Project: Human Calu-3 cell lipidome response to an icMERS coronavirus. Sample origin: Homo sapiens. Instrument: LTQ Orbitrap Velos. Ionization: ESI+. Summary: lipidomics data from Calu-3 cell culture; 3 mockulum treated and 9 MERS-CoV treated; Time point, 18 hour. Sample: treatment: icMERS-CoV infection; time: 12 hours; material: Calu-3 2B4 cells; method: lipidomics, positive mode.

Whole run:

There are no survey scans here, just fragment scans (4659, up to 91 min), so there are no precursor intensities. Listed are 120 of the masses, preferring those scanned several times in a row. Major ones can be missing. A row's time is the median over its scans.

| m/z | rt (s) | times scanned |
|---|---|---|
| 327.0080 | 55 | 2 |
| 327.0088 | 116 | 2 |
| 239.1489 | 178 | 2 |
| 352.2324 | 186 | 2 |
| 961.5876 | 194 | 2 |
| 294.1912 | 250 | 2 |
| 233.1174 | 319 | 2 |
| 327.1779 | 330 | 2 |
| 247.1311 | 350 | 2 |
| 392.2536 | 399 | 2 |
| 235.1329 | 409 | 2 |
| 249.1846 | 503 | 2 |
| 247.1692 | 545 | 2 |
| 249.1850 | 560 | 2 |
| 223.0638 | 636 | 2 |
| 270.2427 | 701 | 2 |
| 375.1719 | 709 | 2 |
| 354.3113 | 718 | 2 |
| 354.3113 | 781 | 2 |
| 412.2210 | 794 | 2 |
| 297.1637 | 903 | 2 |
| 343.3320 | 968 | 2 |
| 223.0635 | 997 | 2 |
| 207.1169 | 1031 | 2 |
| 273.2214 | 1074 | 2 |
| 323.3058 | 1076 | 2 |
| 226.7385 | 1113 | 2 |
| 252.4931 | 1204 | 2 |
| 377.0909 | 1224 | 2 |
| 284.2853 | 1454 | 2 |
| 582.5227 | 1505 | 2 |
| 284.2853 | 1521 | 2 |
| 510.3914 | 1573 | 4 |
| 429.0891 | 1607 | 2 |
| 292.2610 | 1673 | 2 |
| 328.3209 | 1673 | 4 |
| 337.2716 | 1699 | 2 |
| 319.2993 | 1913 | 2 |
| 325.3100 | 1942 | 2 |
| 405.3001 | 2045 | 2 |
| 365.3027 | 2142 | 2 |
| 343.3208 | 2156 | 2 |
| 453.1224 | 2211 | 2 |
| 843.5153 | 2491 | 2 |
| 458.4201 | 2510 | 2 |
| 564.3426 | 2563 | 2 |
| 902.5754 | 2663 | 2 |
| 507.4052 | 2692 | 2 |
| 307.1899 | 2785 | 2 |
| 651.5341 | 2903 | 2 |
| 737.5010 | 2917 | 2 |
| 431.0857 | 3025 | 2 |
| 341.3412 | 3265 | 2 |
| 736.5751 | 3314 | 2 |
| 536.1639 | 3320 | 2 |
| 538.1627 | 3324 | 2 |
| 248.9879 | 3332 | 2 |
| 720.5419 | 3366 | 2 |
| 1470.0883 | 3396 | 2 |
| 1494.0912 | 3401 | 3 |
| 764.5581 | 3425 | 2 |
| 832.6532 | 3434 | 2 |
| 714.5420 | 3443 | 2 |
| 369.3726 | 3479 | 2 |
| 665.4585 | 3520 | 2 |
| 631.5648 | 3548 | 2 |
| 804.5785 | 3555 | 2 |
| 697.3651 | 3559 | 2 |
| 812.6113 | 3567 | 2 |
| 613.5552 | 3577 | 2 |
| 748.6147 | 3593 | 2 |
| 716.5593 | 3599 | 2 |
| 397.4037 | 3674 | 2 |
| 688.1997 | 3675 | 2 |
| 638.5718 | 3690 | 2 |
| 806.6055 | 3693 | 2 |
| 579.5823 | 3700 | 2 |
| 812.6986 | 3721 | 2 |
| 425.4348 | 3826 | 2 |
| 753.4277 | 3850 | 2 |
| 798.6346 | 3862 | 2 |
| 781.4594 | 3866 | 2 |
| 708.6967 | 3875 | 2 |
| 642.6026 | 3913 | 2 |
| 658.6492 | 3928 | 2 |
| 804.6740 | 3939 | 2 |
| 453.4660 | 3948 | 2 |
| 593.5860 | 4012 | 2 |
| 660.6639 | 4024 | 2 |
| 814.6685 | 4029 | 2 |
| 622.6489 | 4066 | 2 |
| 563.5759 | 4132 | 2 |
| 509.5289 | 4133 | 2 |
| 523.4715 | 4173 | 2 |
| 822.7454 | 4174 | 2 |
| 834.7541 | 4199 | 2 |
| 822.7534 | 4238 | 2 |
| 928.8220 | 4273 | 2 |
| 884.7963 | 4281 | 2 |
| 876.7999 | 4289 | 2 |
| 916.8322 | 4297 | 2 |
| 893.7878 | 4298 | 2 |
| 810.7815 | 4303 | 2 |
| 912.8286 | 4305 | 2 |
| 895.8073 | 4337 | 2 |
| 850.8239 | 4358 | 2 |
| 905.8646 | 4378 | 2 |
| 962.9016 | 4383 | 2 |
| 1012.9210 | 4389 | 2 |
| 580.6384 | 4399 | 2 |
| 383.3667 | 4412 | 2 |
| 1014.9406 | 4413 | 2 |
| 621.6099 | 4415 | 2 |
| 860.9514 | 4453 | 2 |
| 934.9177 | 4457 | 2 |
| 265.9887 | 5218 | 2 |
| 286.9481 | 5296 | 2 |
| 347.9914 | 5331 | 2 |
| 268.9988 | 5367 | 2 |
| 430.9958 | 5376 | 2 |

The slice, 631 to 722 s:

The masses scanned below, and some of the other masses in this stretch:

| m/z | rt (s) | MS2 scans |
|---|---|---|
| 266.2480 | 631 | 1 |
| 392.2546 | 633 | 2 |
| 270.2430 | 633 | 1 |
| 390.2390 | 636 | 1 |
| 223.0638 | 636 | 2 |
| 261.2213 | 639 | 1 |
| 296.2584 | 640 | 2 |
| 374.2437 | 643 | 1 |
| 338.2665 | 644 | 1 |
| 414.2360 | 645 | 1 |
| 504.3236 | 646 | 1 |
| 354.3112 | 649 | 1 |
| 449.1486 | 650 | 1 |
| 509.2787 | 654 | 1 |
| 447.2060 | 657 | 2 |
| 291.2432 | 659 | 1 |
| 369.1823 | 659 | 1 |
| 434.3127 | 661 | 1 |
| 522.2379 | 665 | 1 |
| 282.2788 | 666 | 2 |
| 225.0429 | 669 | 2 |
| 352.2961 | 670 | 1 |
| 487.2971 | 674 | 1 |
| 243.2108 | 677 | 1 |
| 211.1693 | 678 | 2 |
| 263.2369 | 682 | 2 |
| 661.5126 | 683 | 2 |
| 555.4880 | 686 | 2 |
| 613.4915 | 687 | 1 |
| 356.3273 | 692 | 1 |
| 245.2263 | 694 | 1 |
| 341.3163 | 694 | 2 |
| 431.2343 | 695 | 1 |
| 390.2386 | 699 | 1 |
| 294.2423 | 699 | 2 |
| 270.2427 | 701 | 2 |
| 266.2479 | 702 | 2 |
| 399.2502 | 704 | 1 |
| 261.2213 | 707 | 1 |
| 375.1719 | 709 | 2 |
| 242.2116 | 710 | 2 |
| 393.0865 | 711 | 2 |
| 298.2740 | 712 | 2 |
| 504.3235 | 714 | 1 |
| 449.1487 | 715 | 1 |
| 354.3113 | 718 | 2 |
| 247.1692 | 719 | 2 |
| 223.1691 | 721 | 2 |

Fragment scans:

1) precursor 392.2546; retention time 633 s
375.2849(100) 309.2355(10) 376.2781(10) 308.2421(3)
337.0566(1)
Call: The ion is C21H34N3O4+. A better scan would help confirm this. Much of the strong signal is not assigned to this ion.

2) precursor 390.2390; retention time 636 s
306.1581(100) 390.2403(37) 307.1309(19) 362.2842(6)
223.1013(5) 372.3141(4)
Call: Best ion formula, uncertain: C21H32N3O4+. A better scan would help confirm this.
Peak assignments:
  306.1581 C16H22N2O4+•
  390.2403 precursor

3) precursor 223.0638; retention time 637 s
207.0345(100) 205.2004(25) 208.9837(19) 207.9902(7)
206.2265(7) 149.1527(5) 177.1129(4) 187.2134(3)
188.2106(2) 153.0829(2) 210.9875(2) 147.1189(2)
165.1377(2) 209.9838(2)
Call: Likely siloxane background ion. A better scan would help confirm this.

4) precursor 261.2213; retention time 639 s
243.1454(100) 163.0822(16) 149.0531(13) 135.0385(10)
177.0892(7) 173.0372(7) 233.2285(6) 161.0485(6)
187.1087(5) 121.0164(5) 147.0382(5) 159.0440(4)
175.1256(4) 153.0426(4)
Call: Best ion formula, uncertain: C18H29O+. A better scan would help confirm this. Much of the strong signal is not assigned to this ion.

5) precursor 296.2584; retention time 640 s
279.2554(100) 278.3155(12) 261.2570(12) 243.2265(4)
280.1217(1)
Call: The ion is C18H34NO2+. A better scan would help confirm this.

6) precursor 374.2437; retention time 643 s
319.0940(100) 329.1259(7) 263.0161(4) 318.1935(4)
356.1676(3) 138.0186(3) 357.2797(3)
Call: Best ion formula, uncertain: C21H32N3O3+. This ion alone may not settle the call.

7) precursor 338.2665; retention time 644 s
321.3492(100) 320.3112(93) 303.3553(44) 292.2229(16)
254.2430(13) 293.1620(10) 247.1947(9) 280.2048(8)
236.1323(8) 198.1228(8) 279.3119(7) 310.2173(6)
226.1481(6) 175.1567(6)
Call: Best ion formula, uncertain: C18H37NNaO3+. This ion alone may not settle the call.

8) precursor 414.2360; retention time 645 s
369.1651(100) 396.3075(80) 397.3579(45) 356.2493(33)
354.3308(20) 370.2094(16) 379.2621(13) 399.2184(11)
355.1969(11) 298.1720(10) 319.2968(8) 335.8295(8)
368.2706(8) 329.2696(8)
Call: The ion is C21H33N3NaO4+. This ion alone may not settle the call.

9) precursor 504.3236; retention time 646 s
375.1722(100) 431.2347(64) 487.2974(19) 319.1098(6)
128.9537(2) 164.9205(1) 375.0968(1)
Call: Best ion formula, uncertain: C29H47NO4P+.
Peak assignments:
  319.1098 C17H20O4P+
  375.1722 C21H28O4P+
  431.2347 C25H36O4P+ loss of C4H11N
  487.2974 C29H44O4P+ loss of NH3
Chance of each structure for C29H43O4P [M+NH4]+:
  CC(C)(C)c1cc2c(c(C(C)(C)C)c1)OP(=O)(O)Oc1c(cc(C(C)(C)C)cc1C(C)(C)C)C2: 0.47
  something else: 0.53

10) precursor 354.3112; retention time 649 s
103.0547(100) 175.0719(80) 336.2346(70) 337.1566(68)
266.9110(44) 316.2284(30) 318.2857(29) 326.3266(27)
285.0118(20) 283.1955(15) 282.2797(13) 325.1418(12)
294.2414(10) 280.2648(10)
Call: Likely siloxane background ion. A better scan would help confirm this.

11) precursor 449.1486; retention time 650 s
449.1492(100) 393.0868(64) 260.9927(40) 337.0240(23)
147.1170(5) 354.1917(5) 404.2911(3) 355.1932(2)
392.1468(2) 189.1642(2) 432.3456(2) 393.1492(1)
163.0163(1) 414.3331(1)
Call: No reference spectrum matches. No formula scored well. Precursor loses C4H8 to 393.0868. Fragments with one fitting formula: 147.1170 C11H15+.

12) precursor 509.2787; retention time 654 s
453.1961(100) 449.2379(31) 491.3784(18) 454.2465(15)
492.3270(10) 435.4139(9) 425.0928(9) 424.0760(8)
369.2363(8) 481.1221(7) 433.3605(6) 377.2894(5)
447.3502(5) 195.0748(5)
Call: The ion is C29H43NaO4P+. This ion alone may not settle the call.

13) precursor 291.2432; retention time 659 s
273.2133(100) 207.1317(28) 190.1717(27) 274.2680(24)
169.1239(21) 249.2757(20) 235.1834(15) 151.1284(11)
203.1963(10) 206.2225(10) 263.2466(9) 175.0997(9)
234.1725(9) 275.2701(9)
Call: Best ion formula, uncertain: C18H31N2O+. A better scan would help confirm this.

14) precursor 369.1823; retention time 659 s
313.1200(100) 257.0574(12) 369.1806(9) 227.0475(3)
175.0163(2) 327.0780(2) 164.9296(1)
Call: Best ion formula, uncertain: C21H25N2O4+.

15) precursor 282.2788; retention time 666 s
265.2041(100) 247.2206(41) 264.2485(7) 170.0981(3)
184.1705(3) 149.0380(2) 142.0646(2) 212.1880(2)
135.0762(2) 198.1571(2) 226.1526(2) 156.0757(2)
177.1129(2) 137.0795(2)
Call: Best ion formula, uncertain: C18H36NO+. Much of the strong signal is not assigned to this ion.

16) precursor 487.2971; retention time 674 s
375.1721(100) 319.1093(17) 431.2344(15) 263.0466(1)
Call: [M+H]+ of C29H43O4P; best candidate, uncertain: CC(C)(C)c1cc2c(c(C(C)(C)C)c1)OP(=O)(O)Oc1c(cc(C(C)(C)C)cc1C(C)(C)C)C2. Likely class: Organic phosphoric acids and derivatives.
Peak assignments:
  319.1093 C17H20O4P+
  375.1721 C21H28O4P+
  431.2344 C25H36O4P+ loss of C4H8
Chance of each structure for C29H43O4P [M+H]+:
  CC(C)(C)c1cc2c(c(C(C)(C)C)c1)OP(=O)(O)Oc1c(cc(C(C)(C)C)cc1C(C)(C)C)C2: 0.54
  CC(C)(C)c1ccc2c(C(C)(C)C)c1Cc1c(C(C)(C)C)ccc(c1C(C)(C)C)OP(=O)(O)O2: 0.04
  COP1(=O)Oc2c(cc(C(C)(C)C)cc2C(C)(C)C)-c2cc(C(C)(C)C)cc(C(C)(C)C)c2O1: 0.04
  CC(C)(C)c1cc2c(c(C(C)(C)C)c1)Cc1c(cc(C(C)(C)C)cc1C(C)(C)C)OP(=O)(O)O2: 0.04
  something else: 0.34

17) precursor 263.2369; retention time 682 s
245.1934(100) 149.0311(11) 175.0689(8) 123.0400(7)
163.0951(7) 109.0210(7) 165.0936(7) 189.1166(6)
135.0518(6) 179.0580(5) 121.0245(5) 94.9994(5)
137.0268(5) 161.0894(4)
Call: The ion is C18H31O+. A better scan would help confirm this. Much of the strong signal is not assigned to this ion.

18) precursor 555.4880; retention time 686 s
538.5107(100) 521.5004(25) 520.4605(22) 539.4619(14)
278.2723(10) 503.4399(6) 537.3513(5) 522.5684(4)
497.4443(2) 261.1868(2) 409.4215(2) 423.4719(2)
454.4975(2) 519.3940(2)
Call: Best ion formula, uncertain: C36H63N2O2+. A better scan would help confirm this. Much of the strong signal is not assigned to this ion.

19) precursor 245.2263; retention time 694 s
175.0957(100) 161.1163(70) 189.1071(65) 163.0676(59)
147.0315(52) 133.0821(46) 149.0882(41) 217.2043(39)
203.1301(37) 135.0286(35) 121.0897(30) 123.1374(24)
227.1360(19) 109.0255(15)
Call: The ion is C18H29+. A better scan would help confirm this. Much of the strong signal is not assigned to this ion.

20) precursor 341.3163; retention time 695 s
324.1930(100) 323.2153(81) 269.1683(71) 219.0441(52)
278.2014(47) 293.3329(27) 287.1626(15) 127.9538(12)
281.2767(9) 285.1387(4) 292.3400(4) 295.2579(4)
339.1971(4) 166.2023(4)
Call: Best ion formula, uncertain: C20H41N2O2+. A better scan would help confirm this. Much of the strong signal is not assigned to this ion.

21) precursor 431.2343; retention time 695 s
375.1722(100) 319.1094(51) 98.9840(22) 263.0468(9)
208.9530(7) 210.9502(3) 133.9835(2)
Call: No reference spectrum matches. Formula candidates: C25H36O4P+, score 0.34. Precursor loses C4H8 to 375.1722.

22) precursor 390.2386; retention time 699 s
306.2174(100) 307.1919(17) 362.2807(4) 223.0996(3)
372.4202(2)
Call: Best ion formula, uncertain: C21H32N3O4+. A better scan would help confirm this.
Peak assignments:
  306.2174 C17H28N3O2+ loss of C4H4O2
  307.1919 C18H27O4+ loss of C3H5N3

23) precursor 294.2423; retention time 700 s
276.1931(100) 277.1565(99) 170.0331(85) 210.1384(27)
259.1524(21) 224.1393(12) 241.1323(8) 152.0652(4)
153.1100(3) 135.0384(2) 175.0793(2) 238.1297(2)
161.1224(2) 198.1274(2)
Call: The ion is C18H32NO2+. A better scan would help confirm this. Much of the strong signal is not assigned to this ion.

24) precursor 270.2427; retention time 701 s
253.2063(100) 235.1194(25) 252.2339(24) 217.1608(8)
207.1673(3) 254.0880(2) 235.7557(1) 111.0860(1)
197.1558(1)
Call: The ion is C16H32NO2+. A better scan would help confirm this. Much of the strong signal is not assigned to this ion.

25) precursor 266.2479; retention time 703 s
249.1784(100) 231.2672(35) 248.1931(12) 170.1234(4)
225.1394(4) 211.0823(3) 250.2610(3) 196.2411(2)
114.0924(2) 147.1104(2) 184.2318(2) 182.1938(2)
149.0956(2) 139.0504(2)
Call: Best ion formula, uncertain: C17H32NO+. Much of the strong signal is not assigned to this ion.

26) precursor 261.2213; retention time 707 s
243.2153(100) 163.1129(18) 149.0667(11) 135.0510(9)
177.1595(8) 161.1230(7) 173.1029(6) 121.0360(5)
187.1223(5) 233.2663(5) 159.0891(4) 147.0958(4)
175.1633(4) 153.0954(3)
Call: Best ion formula, uncertain: C18H29O+. Possibly formed in the source. Much of the strong signal is not assigned to this ion.

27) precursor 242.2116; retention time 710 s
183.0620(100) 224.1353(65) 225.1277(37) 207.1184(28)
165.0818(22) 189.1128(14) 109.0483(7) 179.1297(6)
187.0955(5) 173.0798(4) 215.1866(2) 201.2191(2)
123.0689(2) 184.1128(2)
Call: Best ion formula, uncertain: C14H28NO2+. A better scan would help confirm this. Much of the strong signal is not assigned to this ion.

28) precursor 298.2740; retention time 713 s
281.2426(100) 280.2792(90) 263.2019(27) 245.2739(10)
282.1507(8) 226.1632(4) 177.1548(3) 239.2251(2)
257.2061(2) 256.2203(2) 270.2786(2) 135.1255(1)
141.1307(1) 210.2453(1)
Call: The ion is C18H36NO2+. Much of the strong signal is not assigned to this ion.

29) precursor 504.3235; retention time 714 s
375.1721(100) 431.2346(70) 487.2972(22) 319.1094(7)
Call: Best ion formula, uncertain: C29H47NO4P+.
Peak assignments:
  319.1094 C17H20O4P+
  375.1721 C21H28O4P+
  431.2346 C25H36O4P+ loss of C4H11N
  487.2972 C29H44O4P+ loss of NH3
Chance of each structure for C29H43O4P [M+NH4]+:
  CC(C)(C)c1cc2c(c(C(C)(C)C)c1)OP(=O)(O)Oc1c(cc(C(C)(C)C)cc1C(C)(C)C)C2: 0.47
  something else: 0.53

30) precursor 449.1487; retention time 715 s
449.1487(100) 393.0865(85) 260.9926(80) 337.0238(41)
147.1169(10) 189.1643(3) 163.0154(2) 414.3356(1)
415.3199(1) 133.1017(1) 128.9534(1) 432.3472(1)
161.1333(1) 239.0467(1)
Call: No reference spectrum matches. Formula candidates: C19H31O8P2+, score 0.35; C24H27NaO5P+, score 0.15. Precursor loses C4H8 to 393.0865. Fragments with one fitting formula: 147.1169 C11H15+.

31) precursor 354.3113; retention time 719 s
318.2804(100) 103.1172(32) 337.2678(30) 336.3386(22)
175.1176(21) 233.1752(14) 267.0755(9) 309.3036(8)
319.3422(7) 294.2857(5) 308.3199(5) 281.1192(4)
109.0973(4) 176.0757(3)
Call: Likely siloxane background ion. A better scan would help confirm this.

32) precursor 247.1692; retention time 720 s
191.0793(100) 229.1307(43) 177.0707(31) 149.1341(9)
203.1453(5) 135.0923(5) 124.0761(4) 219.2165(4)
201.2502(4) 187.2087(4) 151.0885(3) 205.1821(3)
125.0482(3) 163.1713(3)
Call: The ion is C16H23O2+. A better scan would help confirm this. Much of the strong signal is not assigned to this ion.

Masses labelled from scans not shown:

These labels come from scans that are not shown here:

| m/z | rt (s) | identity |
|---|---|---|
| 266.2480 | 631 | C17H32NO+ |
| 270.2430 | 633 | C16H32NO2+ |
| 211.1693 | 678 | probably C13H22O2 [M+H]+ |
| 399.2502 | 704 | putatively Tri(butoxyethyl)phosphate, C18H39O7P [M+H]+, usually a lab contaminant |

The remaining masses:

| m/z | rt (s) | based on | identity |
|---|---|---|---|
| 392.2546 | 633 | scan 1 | probably C21H34N3O4+ (the spectrum may be mixed) |
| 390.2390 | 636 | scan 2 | tentatively C21H32N3O4+ |
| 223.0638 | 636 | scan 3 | probably a siloxane background ion |
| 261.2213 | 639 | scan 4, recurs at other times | tentatively C18H29O+ (the spectrum may be mixed) (perhaps background, or a peak's tail) |
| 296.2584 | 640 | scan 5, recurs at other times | probably C18H34NO2+ (perhaps background, or a peak's tail) |
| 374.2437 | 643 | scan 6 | tentatively C21H32N3O3+ |
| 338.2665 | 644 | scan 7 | tentatively C18H37NNaO3+ |
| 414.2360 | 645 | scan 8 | probably C21H33N3NaO4+ |
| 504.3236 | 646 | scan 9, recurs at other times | tentatively C29H47NO4P+ (perhaps background, or a peak's tail) |
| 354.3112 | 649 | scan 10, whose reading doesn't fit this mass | unknown |
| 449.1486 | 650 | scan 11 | unknown |
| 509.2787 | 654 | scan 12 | probably C29H43NaO4P+ |
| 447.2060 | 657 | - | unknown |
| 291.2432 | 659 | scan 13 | tentatively C18H31N2O+ |
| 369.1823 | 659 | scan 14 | tentatively C21H25N2O4+ |
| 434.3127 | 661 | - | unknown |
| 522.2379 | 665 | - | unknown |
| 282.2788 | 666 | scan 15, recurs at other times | tentatively C18H36NO+ (the spectrum may be mixed) (perhaps background, or a peak's tail) |
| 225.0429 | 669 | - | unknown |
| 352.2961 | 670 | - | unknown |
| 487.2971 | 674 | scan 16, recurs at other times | tentatively CC(C)(C)c1cc2c(c(C(C)(C)C)c1)OP(=O)(O)Oc1c(cc(C(C)(C)C)cc1C(C)(C)C)C2, C29H43O4P [M+H]+, usually a lab contaminant (perhaps background, or a peak's tail) |
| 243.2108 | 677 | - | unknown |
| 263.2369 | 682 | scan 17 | probably C18H31O+ (the spectrum may be mixed) |
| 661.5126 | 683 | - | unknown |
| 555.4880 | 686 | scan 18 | tentatively C36H63N2O2+ (the spectrum may be mixed) |
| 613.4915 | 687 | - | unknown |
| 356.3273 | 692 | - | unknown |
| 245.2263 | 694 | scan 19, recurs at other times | probably C18H29+ (the spectrum may be mixed) (perhaps background, or a peak's tail) |
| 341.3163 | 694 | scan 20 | tentatively C20H41N2O2+ (the spectrum may be mixed) |
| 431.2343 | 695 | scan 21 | unknown |
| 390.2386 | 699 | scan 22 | tentatively C21H32N3O4+ |
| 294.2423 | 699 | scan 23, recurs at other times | probably C18H32NO2+ (the spectrum may be mixed) (perhaps background, or a peak's tail) |
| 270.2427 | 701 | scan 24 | probably C16H32NO2+ (the spectrum may be mixed) |
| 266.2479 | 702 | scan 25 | tentatively C17H32NO+ (the spectrum may be mixed) |
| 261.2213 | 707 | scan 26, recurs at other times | tentatively C18H29O+ (the spectrum may be mixed) (perhaps background, or a peak's tail) |
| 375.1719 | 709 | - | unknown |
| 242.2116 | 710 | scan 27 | tentatively C14H28NO2+ (the spectrum may be mixed) |
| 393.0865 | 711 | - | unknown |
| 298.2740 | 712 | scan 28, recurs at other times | probably C18H36NO2+ (the spectrum may be mixed) (perhaps background, or a peak's tail) |
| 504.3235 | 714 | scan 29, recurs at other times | tentatively C29H47NO4P+ (perhaps background, or a peak's tail) |
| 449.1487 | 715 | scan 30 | unknown |
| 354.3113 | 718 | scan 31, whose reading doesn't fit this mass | unknown |
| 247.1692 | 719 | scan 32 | probably C16H23O2+ (the spectrum may be mixed) |
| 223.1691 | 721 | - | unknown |